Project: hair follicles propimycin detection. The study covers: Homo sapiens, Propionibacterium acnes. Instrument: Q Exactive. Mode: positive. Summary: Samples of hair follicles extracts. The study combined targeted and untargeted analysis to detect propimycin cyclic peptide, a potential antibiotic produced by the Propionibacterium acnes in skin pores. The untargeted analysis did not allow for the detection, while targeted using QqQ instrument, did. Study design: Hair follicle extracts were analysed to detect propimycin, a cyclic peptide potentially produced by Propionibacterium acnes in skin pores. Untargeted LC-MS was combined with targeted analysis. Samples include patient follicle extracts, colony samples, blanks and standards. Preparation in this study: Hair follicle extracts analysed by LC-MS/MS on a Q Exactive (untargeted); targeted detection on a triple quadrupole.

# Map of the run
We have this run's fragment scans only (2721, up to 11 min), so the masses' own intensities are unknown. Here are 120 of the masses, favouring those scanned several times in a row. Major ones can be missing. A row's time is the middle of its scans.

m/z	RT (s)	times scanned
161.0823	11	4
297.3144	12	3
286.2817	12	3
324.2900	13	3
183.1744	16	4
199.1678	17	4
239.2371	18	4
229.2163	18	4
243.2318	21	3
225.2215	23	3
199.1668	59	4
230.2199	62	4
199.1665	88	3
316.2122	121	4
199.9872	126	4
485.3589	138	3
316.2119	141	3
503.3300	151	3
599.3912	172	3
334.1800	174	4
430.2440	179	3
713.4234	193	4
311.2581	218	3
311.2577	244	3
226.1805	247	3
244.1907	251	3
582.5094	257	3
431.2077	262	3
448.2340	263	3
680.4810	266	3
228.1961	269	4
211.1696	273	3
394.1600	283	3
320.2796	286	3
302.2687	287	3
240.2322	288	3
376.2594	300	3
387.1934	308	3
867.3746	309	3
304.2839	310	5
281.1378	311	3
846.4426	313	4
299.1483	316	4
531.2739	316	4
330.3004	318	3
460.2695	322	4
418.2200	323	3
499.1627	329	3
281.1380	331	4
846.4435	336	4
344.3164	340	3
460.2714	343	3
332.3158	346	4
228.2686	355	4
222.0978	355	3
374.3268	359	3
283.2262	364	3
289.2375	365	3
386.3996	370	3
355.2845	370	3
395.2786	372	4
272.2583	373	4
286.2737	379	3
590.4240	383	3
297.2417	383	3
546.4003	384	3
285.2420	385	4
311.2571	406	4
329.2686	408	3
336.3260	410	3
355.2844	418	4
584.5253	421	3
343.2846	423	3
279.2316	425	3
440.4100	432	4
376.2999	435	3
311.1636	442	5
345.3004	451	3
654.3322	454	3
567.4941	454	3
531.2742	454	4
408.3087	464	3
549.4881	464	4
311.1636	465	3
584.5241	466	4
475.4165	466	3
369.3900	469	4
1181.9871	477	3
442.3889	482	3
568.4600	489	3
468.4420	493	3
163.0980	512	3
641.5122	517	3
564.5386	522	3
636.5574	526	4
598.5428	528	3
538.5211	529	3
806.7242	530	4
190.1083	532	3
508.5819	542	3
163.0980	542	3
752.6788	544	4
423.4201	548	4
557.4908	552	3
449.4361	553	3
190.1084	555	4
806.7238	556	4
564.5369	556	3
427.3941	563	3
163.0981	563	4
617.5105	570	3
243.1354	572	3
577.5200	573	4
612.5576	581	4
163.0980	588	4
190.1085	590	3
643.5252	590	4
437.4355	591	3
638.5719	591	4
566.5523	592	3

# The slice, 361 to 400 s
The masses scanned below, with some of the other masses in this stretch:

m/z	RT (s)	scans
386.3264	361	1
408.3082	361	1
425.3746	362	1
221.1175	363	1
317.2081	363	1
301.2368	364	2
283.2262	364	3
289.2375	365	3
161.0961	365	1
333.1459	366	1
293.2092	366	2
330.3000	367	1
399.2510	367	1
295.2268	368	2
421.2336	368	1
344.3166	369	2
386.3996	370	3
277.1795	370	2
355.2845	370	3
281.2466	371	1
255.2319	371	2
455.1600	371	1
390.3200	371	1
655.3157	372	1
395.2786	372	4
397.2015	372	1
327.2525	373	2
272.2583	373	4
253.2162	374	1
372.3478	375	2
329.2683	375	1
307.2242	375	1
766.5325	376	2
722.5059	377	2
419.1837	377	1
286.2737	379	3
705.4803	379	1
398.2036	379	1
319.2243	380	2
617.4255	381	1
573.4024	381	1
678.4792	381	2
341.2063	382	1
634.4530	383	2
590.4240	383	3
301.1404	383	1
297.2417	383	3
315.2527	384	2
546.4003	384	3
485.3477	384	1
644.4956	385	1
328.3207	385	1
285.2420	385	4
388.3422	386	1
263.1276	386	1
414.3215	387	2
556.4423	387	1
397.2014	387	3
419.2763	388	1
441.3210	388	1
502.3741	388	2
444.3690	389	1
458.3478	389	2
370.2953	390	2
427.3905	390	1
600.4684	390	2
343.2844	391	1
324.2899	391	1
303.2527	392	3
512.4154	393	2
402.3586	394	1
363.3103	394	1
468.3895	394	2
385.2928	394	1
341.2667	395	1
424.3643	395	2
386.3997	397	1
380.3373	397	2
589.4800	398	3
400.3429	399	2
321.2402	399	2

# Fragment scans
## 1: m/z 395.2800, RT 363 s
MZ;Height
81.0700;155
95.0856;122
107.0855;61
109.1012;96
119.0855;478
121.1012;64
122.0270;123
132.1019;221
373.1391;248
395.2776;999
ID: By mass alone: 119.0855 C9H11+, 109.1012 C8H13+, 107.0855 C8H11+, 95.0856 C7H11+, 81.0700 C6H9+.

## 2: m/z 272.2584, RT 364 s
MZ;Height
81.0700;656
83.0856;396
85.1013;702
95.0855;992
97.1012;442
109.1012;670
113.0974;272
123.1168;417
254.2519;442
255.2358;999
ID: By mass alone: 97.1012 C7H13+, 85.1013 C6H13+, 83.0856 C6H11+.

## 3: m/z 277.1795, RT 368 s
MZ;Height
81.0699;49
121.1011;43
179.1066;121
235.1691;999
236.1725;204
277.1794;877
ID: The ion is C17H25O3+. Estimated probability 1.00.
Possible structures for C17H24O3 [M+H]+ (probability): CC(=O)OC=C1C=C(C(C)(C)C)C(=O)C(C(C)(C)C)=C1 (0.25) | (3,6-ditert-butyl-2-formylphenyl) acetate, CC(=O)Oc1c(C(C)(C)C)ccc(C(C)(C)C)c1C=O (0.03) | not listed (0.72)

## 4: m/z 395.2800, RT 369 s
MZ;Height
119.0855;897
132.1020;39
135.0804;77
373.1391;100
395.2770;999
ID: Tentative formulas, best first: C23H39O5+, score 0.24. By mass alone: 119.0855 C9H11+.

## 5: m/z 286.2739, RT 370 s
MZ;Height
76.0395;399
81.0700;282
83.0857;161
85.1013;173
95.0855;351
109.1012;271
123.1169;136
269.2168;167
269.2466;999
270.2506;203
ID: [M+H]+ of C17H35NO2; probably Pentadecanoyl Ethanolamide, CCCCCCCCCCCCCCC(=O)NCCO or a near isomer. Estimated probability 0.76.
Possible structures for C17H35NO2 [M+H]+ (probability): Pentadecanoyl Ethanolamide, CCCCCCCCCCCCCCC(=O)NCCO (0.10) | not listed (0.90)

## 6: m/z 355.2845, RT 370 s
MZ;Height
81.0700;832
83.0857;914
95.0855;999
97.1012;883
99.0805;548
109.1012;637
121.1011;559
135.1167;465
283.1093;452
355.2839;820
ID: Assigned product ions: 109.1012 C8H13+, 99.0805 C6H11O+, 97.1012 C7H13+, 95.0855 C7H11+, 83.0857 C6H11+, 81.0700 C6H9+. The ion is C21H39O4+. Estimated probability 1.00.

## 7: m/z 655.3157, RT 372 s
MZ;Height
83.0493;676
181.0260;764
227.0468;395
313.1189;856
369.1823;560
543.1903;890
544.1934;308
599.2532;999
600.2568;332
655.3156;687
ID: Tentative formulas, best first: C40H44N2NaO5+, score 0.24. Precursor loses C4H8 to 599.2532. By mass alone: 83.0493 C5H7O+.

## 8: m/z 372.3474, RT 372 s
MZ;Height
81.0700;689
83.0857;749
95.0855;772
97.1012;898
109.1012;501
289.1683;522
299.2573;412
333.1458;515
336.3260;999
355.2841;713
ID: Peaks explained: 336.3260 C22H42NO+, 97.1012 C7H13+. Ion C22H46NO3+, likely [M+H]+ of C22H45NO3; structure open. Estimated probability 0.82.

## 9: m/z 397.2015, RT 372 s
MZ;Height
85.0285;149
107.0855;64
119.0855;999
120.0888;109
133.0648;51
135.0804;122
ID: Peaks explained: 119.0855 C9H11+, 85.0285 C4H5O2+. The ion is C24H29O5+. Estimated probability 0.96.
Possible structures for C24H30O6 [M+H-H2O]+ (probability): Dimethyldibenzylidene sorbitol, Cc1ccc(C2OC3COC(c4ccc(C)c(C)c4)OC3C(C(O)CO)O2)cc1C (0.21) | Cc1ccc(C)c(C2OC3COC(c4cc(C)ccc4C)OC3C(C(O)CO)O2)c1 (0.07) | not listed (0.72)

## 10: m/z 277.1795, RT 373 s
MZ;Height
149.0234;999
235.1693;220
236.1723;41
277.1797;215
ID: Fragment formulas: 235.1693 C15H23O2+, 149.0234 C8H5O3+. The ion is C17H25O3+. Estimated probability 0.97.
Possible structures for C17H24O3 [M+H]+ (probability): cyclandelate, CC1CC(OC(=O)C(O)c2ccccc2)CC(C)(C)C1 (0.36) | CC(=O)Oc1c(C)cc2c(c1O)C(C)CCC2C(C)C (0.03) | not listed (0.61)

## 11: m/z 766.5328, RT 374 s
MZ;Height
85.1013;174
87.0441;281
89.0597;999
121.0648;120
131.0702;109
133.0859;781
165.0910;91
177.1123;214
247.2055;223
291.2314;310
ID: Fragment formulas: 291.2314 C19H31O2+, 133.0859 C6H13O3+, 89.0597 C4H9O2+, 87.0441 C4H7O2+. Tentatively CCCCCCCCCc1ccc(OCCOCCOCCOCCOCCOCCOCCOCCOCCOCCOCCOCCO)cc1 or a related isomer (C39H72O13, [M+NH4]+). Estimated probability 0.52.
Possible structures for C39H72O13 [M+NH4]+ (probability): CCCCCCCCCc1ccc(OCCOCCOCCOCCOCCOCCOCCOCCOCCOCCOCCOCCO)cc1 (0.33) | CCCCCCC(C)(C)c1ccc(OCCOCCOCCOCCOCCOCCOCCOCCOCCOCCOCCOCCO)cc1 (0.04) | not listed (0.63)

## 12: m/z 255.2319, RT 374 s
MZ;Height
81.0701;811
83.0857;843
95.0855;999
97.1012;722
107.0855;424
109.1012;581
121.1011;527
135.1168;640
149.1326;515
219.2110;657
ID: Fragment formulas: 95.0855 C7H11+, 83.0857 C6H11+. The ion is C16H31O2+. Estimated probability 1.00. Class: Fatty Acyls.

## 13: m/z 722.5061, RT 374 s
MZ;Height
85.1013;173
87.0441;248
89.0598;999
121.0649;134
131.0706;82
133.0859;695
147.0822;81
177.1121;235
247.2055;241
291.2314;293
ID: Tentatively CCCCCCCCCc1ccc(OCCOCCOCCOCCOCCOCCOCCOCCOCCOCCOCCO)cc1 or a related isomer (C37H68O12, [M+NH4]+). Estimated probability 0.52. Class: Phenol ethers.
Possible structures for C37H68O12 [M+NH4]+ (probability): CCCCCCCCCc1ccc(OCCOCCOCCOCCOCCOCCOCCOCCOCCOCCOCCO)cc1 (0.37) | CCCCCCC(C)(C)c1ccc(OCCOCCOCCOCCOCCOCCOCCOCCOCCOCCOCCO)cc1 (0.11) | CCC(C)CCC(CC)c1ccc(OCCOCCOCCOCCOCCOCCOCCOCCOCCOCCOCCO)cc1 (0.06) | not listed (0.46)

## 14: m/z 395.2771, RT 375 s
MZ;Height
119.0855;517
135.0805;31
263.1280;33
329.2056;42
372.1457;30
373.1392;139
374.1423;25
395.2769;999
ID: Tentatively the lipid MG 18:1;O (C21H40O5, [M+Na]+). This ion alone may not settle the call. Estimated probability 0.60.

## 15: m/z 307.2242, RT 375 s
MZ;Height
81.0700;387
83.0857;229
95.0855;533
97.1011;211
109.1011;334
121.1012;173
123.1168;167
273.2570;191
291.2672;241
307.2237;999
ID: The ion is C17H32NaO3+. This ion alone may not settle the call. Estimated probability 0.98.

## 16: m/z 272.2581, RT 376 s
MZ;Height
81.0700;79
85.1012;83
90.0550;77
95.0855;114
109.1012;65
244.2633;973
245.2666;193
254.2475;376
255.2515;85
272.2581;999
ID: The ion is C16H34NO2+. Estimated probability 0.92.

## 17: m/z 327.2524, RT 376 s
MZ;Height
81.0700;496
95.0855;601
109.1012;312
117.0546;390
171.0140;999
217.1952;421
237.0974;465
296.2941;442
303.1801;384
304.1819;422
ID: The ion is C19H35O4+. Estimated probability 0.99.

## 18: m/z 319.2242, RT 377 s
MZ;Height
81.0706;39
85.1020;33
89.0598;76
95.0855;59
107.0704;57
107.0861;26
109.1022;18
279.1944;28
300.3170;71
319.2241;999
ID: Ion C18H32NaO3+, likely [M+Na]+ of C18H32O3; structure open. Estimated probability 0.90.

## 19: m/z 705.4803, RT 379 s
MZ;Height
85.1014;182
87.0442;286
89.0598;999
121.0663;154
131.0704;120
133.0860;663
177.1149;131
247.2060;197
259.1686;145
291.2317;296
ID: Comes out with scan 13, and together they fit one molecule, C37H68O12, as [M+NH4]+ there and [M+H]+ here. Peaks explained: 291.2317 C19H31O2+, 133.0860 C6H13O3+, 89.0598 C4H9O2+, 87.0442 C4H7O2+. Tentatively CCCCCCCCCc1ccc(OCCOCCOCCOCCOCCOCCOCCOCCOCCOCCOCCO)cc1 or a related isomer (C37H68O12, [M+H]+). Estimated probability 0.52. Class: Phenol ethers.
Possible structures for C37H68O12 [M+H]+ (probability): CCCCCCCCCc1ccc(OCCOCCOCCOCCOCCOCCOCCOCCOCCOCCOCCO)cc1 (0.38) | CCCCCCC(C)(C)c1ccc(OCCOCCOCCOCCOCCOCCOCCOCCOCCOCCOCCO)cc1 (0.04) | CCC(C)CCC(CC)c1ccc(OCCOCCOCCOCCOCCOCCOCCOCCOCCOCCOCCO)cc1 (0.03) | not listed (0.55)

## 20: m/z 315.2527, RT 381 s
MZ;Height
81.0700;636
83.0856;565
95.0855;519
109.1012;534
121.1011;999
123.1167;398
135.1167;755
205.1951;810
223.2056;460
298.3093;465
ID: Fragments: 205.1951 C15H25+, 109.1012 C8H13+, 83.0856 C6H11+, 81.0700 C6H9+. Ion C18H35O4+, likely [M+H]+ of C18H34O4; structure open. Estimated probability 0.97. Class: Glycerolipids.

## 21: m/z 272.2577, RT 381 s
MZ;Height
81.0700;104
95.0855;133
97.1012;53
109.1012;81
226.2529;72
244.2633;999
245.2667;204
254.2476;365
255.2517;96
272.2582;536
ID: The ion is C16H34NO2+. Estimated probability 0.92.

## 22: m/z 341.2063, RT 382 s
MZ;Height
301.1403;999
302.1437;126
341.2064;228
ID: Appears at about the same time as scan 18, and together they fit one molecule, C18H32O3, as [M+Na]+ there and [M+2Na-H]+ here. Without that clue: Tentative composition C17H29N2O5+. This spectrum alone may not be enough to confirm it. Much of the strong signal is not assigned to this ion.

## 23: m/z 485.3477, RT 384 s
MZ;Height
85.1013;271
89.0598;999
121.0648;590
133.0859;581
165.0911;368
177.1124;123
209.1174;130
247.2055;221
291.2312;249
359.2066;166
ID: Peaks explained: 291.2312 C19H31O2+, 165.0911 C10H13O2+, 121.0648 C8H9O+, 85.1013 C6H13+. Tentatively CCCCCCCCCc1ccc(OCCOCCOCCOCCOCCOCCO)cc1 or a related isomer (C27H48O7, [M+H]+). Estimated probability 0.51. Class: Benzene and substituted derivatives.
Possible structures for C27H48O7 [M+H]+ (probability): CCCCCCCCCc1ccc(OCCOCCOCCOCCOCCOCCO)cc1 (0.12) | CCCCCCC(C)(C)c1ccc(OCCOCCOCCOCCOCCOCCO)cc1 (0.12) | not listed (0.76)

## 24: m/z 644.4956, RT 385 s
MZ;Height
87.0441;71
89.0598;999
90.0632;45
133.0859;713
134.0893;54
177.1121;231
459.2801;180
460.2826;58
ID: Ion C32H70NO11+, likely [M+NH4]+ of C32H66O11; structure open. Estimated probability 0.90. Class: Organooxygen compounds.
Possible structures for C32H66O11 [M+NH4]+ (probability): CCCCCCCCCCCCOCCOCCOCCOCCOCCOCCOCCOCCOCCOCCO (0.37) | CC(C)CC(C)CC(CC(C)C)OCCOCCOCCOCCOCCOCCOCCOCCOCCOCCO (0.06) | CCCCCCCCCCC(C)OCCOCCOCCOCCOCCOCCOCCOCCOCCOCCO (in silico) (0.04) | not listed (0.53)

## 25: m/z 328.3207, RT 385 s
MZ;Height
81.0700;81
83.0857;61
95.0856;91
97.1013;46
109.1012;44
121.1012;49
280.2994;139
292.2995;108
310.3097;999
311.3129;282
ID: Ion C20H42NO2+, likely [M+H]+ of C20H41NO2; structure open. Estimated probability 0.97. Class: Organooxygen compounds.

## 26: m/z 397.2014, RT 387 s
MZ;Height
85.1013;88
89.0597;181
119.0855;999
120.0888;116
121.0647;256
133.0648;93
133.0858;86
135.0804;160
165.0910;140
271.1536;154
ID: Tentative composition C24H29O5+. This scan alone may not settle the call. Estimated probability 0.88.
Possible structures for C24H30O6 [M+H-H2O]+ (probability): Dimethyldibenzylidene sorbitol, Cc1ccc(C2OC3COC(c4ccc(C)c(C)c4)OC3C(C(O)CO)O2)cc1C (0.17) | Cc1ccc(C)c(C2OC3COC(c4cc(C)ccc4C)OC3C(C(O)CO)O2)c1 (0.06) | not listed (0.77)

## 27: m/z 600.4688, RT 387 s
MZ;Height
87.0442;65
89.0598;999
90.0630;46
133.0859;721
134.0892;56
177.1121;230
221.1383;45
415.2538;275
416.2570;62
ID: [M+NH4]+ of C30H62O10; probably Polidocanol, CCCCCCCCCCCCOCCOCCOCCOCCOCCOCCOCCOCCOCCO or a near isomer. Estimated probability 0.72. Class: Organooxygen compounds.

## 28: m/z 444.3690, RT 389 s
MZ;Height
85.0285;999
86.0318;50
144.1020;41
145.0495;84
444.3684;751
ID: Fragment formulas: 145.0495 C6H9O4+, 144.1020 C7H14NO2+, 85.0285 C4H5O2+. Fragments are those of a acylcarnitine. Mass fits CAR 18:0;O, C25H49NO5, as [M+H]+. Only the carbons, unsaturation and extra oxygens of the chain are known.

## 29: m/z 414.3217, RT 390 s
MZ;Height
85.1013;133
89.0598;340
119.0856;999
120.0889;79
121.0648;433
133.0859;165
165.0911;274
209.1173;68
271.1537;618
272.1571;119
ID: Assigned product ions: 271.1537 C14H23O5+, 165.0911 C10H13O2+, 121.0648 C8H9O+, 119.0856 C9H11+. Tentatively nonoxynol 4, CCCCCCCCCc1ccc(OCCOCCOCCOCCO)cc1 or a related isomer (C23H40O5, [M+NH4]+). Estimated probability 0.50.
Possible structures for C23H40O5 [M+NH4]+ (probability): nonoxynol 4, CCCCCCCCCc1ccc(OCCOCCOCCOCCO)cc1 (0.08) | CCCCCCC(C)(C)c1ccc(OCCOCCOCCOCCO)cc1 (0.05) | not listed (0.87)

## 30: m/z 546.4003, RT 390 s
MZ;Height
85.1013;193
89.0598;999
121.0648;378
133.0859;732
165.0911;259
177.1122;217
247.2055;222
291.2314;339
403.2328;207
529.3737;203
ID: Fragments: 291.2314 C19H31O2+, 247.2055 C17H27O+, 165.0911 C10H13O2+, 121.0648 C8H9O+. Tentatively CCCCCCCCCc1ccc(OCCOCCOCCOCCOCCOCCOCCO)cc1 or a related isomer (C29H52O8, [M+NH4]+). Estimated probability 0.52. Class: Benzene and substituted derivatives.
Possible structures for C29H52O8 [M+NH4]+ (probability): CCCCCCCCCc1ccc(OCCOCCOCCOCCOCCOCCOCCO)cc1 (0.22) | CCCCCCC(C)(C)c1ccc(OCCOCCOCCOCCOCCOCCOCCO)cc1 (0.18) | not listed (0.60)

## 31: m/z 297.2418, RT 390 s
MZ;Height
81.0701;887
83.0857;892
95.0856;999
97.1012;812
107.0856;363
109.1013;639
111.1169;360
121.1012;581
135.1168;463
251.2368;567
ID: This mass peaks at the same time as that of scan 18, and the two masses fit one molecule, C18H32O3, as [M+Na]+ there and [M+H]+ here. So this ion is probably C18H33O3+.

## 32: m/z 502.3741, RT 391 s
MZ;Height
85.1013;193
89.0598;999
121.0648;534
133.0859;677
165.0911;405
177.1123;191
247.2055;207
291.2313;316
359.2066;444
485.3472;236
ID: Elutes with scan 23, and together they fit one molecule, C27H48O7, as [M+H]+ there and [M+NH4]+ here. The ion is then C27H52NO7+.
Possible structures for C27H48O7 [M+NH4]+ (probability): CCCCCCC(C)(C)c1ccc(OCCOCCOCCOCCOCCOCCO)cc1 (0.21) | CCCCCCCCCc1ccc(OCCOCCOCCOCCOCCOCCO)cc1 (0.14) | not listed (0.65)

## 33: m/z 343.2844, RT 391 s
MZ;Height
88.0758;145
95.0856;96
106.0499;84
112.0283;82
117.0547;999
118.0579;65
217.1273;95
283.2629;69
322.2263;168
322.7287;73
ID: Assigned ions: 117.0547 C5H9O3+, 95.0856 C7H11+. Tentative composition C20H39O4+.

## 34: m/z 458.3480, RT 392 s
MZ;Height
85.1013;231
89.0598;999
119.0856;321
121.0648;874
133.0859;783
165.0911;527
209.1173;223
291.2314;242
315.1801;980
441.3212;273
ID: Assigned product ions: 441.3212 C25H45O6+, 315.1801 C16H27O6+, 165.0911 C10H13O2+, 121.0648 C8H9O+, 119.0856 C9H11+, 85.1013 C6H13+. Ion C25H48NO6+, likely [M+NH4]+ of C25H44O6; structure open. Estimated probability 0.99. Class: Benzene and substituted derivatives.
Possible structures for C25H44O6 [M+NH4]+ (probability): CCCCCCC(C)(C)c1ccc(OCCOCCOCCOCCOCCO)cc1 (0.28) | CCCCCCCCCc1ccc(OCCOCCOCCOCCOCCO)cc1 (0.14) | not listed (0.58)

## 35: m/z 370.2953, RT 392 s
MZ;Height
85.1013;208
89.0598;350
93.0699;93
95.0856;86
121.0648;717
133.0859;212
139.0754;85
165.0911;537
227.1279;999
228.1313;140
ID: Ion C21H40NO4+, likely [M+NH4]+ of C21H36O4; structure open. Estimated probability 0.96. Class: Phenol ethers.
Possible structures for C21H36O4 [M+NH4]+ (probability): CCCCCCC(C)(C)c1ccc(OCCOCCOCCO)cc1 (0.29) | not listed (0.71)

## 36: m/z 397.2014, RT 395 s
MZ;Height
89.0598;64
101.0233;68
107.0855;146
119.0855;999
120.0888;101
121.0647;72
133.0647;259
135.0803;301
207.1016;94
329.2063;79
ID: Ion C24H29O5+, likely [M+H]+ of C24H28O5; structure open. Estimated probability 0.71.

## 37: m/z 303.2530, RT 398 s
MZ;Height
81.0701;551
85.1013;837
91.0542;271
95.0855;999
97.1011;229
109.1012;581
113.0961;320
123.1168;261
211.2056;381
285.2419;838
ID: Likely the lipid MG 14:0 (C17H34O4, [M+H]+). Estimated probability 0.72.

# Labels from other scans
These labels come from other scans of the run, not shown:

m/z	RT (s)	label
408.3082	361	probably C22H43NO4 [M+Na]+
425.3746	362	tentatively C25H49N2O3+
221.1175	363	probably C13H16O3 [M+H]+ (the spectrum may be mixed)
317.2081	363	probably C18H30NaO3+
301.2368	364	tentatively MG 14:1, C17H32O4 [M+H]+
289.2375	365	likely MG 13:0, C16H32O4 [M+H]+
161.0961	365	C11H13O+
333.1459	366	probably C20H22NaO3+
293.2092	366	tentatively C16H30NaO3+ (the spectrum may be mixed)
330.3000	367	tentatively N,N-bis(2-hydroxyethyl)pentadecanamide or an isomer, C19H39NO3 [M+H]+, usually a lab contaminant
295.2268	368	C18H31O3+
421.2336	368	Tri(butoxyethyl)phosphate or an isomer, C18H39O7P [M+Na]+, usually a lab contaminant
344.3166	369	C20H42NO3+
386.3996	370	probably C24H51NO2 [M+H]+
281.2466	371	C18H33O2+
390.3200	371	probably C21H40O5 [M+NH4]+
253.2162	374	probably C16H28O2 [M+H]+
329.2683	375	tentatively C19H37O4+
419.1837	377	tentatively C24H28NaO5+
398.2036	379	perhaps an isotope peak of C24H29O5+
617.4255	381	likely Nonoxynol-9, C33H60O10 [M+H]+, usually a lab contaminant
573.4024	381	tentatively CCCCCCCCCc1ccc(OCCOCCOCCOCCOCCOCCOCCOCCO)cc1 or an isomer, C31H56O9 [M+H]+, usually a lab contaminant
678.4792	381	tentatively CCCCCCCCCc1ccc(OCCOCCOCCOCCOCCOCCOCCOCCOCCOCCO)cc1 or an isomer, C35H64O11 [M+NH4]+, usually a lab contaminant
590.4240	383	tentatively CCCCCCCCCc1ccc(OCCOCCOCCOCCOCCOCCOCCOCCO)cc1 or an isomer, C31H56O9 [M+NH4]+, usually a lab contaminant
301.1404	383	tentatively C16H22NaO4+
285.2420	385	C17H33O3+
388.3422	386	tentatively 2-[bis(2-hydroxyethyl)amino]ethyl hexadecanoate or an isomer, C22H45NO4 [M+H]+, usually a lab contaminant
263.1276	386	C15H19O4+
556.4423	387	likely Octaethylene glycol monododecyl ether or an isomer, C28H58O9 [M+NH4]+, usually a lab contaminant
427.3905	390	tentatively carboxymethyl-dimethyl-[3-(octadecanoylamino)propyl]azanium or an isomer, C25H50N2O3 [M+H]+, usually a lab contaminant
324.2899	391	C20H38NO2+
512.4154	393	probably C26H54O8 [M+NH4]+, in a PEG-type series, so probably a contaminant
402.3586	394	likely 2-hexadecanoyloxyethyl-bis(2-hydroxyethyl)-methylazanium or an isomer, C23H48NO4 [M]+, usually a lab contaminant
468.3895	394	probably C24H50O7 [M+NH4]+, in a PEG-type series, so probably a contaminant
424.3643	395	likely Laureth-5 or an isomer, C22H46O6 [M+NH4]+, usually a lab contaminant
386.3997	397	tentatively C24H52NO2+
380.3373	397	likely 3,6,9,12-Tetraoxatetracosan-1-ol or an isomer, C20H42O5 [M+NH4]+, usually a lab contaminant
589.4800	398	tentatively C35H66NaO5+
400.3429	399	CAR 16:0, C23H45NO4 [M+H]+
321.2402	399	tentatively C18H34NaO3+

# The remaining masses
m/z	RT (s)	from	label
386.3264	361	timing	probably [M+H]+ of the molecule that gives 408.3082 (C22H43NO4)
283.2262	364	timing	probably [M+H-H2O]+ of the molecule that gives 301.2368 (tentatively MG 14:1)
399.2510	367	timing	probably [M+H]+ of the molecule that gives 421.2336 (Tri(butoxyethyl)phosphate or an isomer), usually a lab contaminant
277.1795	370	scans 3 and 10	C17H25O3+
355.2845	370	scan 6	C21H39O4+
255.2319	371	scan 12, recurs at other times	C16H31O2+ (perhaps background, or a peak's tail)
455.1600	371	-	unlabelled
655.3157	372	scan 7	unlabelled
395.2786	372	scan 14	tentatively MG 18:1;O, C21H40O5 [M+Na]+
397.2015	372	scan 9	C24H29O5+
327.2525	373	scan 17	C19H35O4+
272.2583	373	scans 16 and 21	C16H34NO2+
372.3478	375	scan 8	probably C22H45NO3 [M+H]+
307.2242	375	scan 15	probably C17H32NaO3+
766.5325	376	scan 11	tentatively CCCCCCCCCc1ccc(OCCOCCOCCOCCOCCOCCOCCOCCOCCOCCOCCOCCO)cc1 or an isomer, C39H72O13 [M+NH4]+, usually a lab contaminant
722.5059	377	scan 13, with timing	probably [M+NH4]+ of the molecule that gives 705.4803 (C37H68O12), usually a lab contaminant
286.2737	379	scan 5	likely Pentadecanoyl Ethanolamide or an isomer, C17H35NO2 [M+H]+
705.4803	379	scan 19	tentatively CCCCCCCCCc1ccc(OCCOCCOCCOCCOCCOCCOCCOCCOCCOCCOCCO)cc1 or an isomer, C37H68O12 [M+H]+, usually a lab contaminant
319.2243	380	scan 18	probably C18H32O3 [M+Na]+
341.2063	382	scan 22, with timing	tentatively C17H29N2O5+ (the spectrum may be mixed), though it may just be [M+2Na-H]+ of the molecule that gives 319.2243 (C18H32O3)
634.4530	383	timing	probably [M+NH4]+ of the molecule that gives 617.4255 (likely Nonoxynol-9), usually a lab contaminant
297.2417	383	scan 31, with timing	probably [M+H-H2O]+ of the molecule that gives 315.2527 (C18H34O4)
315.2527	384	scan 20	probably C18H34O4 [M+H]+
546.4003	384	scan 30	tentatively CCCCCCCCCc1ccc(OCCOCCOCCOCCOCCOCCOCCO)cc1 or an isomer, C29H52O8 [M+NH4]+, usually a lab contaminant
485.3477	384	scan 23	tentatively CCCCCCCCCc1ccc(OCCOCCOCCOCCOCCOCCO)cc1 or an isomer, C27H48O7 [M+H]+, usually a lab contaminant
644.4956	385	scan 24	probably C32H66O11 [M+NH4]+, in a PEG-type series, so probably a contaminant
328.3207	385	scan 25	probably C20H41NO2 [M+H]+
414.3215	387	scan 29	tentatively nonoxynol 4 or an isomer, C23H40O5 [M+NH4]+, usually a lab contaminant
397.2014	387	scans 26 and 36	probably C24H28O5 [M+H]+
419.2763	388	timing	probably [M+Na]+ of the molecule that gives 414.3215 (tentatively nonoxynol 4 or an isomer), usually a lab contaminant
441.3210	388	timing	probably [M+H]+ of the molecule that gives 458.3478 (C25H44O6), in a PEG-type series, so probably a contaminant
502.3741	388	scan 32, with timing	probably [M+NH4]+ of the molecule that gives 485.3477 (tentatively CCCCCCCCCc1ccc(OCCOCCOCCOCCOCCOCCO)cc1 or an isomer), usually a lab contaminant
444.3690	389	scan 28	CAR 18:0;O, C25H49NO5 [M+H]+
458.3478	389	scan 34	probably C25H44O6 [M+NH4]+, in a PEG-type series, so probably a contaminant
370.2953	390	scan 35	probably C21H36O4 [M+NH4]+, in a PEG-type series, so probably a contaminant
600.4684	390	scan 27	likely Polidocanol or an isomer, C30H62O10 [M+NH4]+, usually a lab contaminant
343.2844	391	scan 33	tentatively C20H39O4+
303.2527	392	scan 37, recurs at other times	likely MG 14:0, C17H34O4 [M+H]+ (perhaps background, or a peak's tail)
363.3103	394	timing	probably [M+H]+ of the molecule that gives 380.3373 (likely 3,6,9,12-Tetraoxatetracosan-1-ol or an isomer), usually a lab contaminant
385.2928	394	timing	probably [M+Na]+ of the molecule that gives 380.3373 (likely 3,6,9,12-Tetraoxatetracosan-1-ol or an isomer), usually a lab contaminant
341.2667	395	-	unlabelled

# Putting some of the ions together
- At 361 s, 2 masses probably come from one molecule, C22H43NO4: 408.3082 [M+Na]+ and 386.3264 [M+H]+.
- At 364 s, 2 masses probably come from one molecule, tentatively MG 14:1 (C17H32O4): 301.2368 [M+H]+ and 283.2262 [M+H-H2O]+.
- At 368 s, 2 masses probably come from one molecule, Tri(butoxyethyl)phosphate or an isomer (C18H39O7P), usually a lab contaminant: 421.2336 [M+Na]+ and 399.2510 [M+H]+.
- At 379 s, 2 masses probably come from one molecule, tentatively CCCCCCCCCc1ccc(OCCOCCOCCOCCOCCOCCOCCOCCOCCOCCOCCO)cc1 or an isomer (C37H68O12), usually a lab contaminant: 705.4803 [M+H]+ and 722.5059 [M+NH4]+.
- At 381 s, 2 masses probably come from one molecule, likely Nonoxynol-9 (C33H60O10), usually a lab contaminant: 617.4255 [M+H]+ and 634.4530 [M+NH4]+.
- At 384 s, 2 masses probably come from one molecule, C18H34O4: 315.2527 [M+H]+ and 297.2417 [M+H-H2O]+.
- At 384 s, 2 masses probably come from one molecule, tentatively CCCCCCCCCc1ccc(OCCOCCOCCOCCOCCOCCO)cc1 or an isomer (C27H48O7), usually a lab contaminant: 485.3477 [M+H]+ and 502.3741 [M+NH4]+.
- At 387 s, 2 masses probably come from one molecule, tentatively nonoxynol 4 or an isomer (C23H40O5), usually a lab contaminant: 414.3215 [M+NH4]+ and 419.2763 [M+Na]+.
- At 389 s, 2 masses probably come from one molecule, C25H44O6, in a PEG-type series, so probably a contaminant: 458.3478 [M+NH4]+ and 441.3210 [M+H]+.
- At 397 s, 3 masses probably come from one molecule, likely 3,6,9,12-Tetraoxatetracosan-1-ol or an isomer (C20H42O5), usually a lab contaminant: 380.3373 [M+NH4]+, 363.3103 [M+H]+ and 385.2928 [M+Na]+.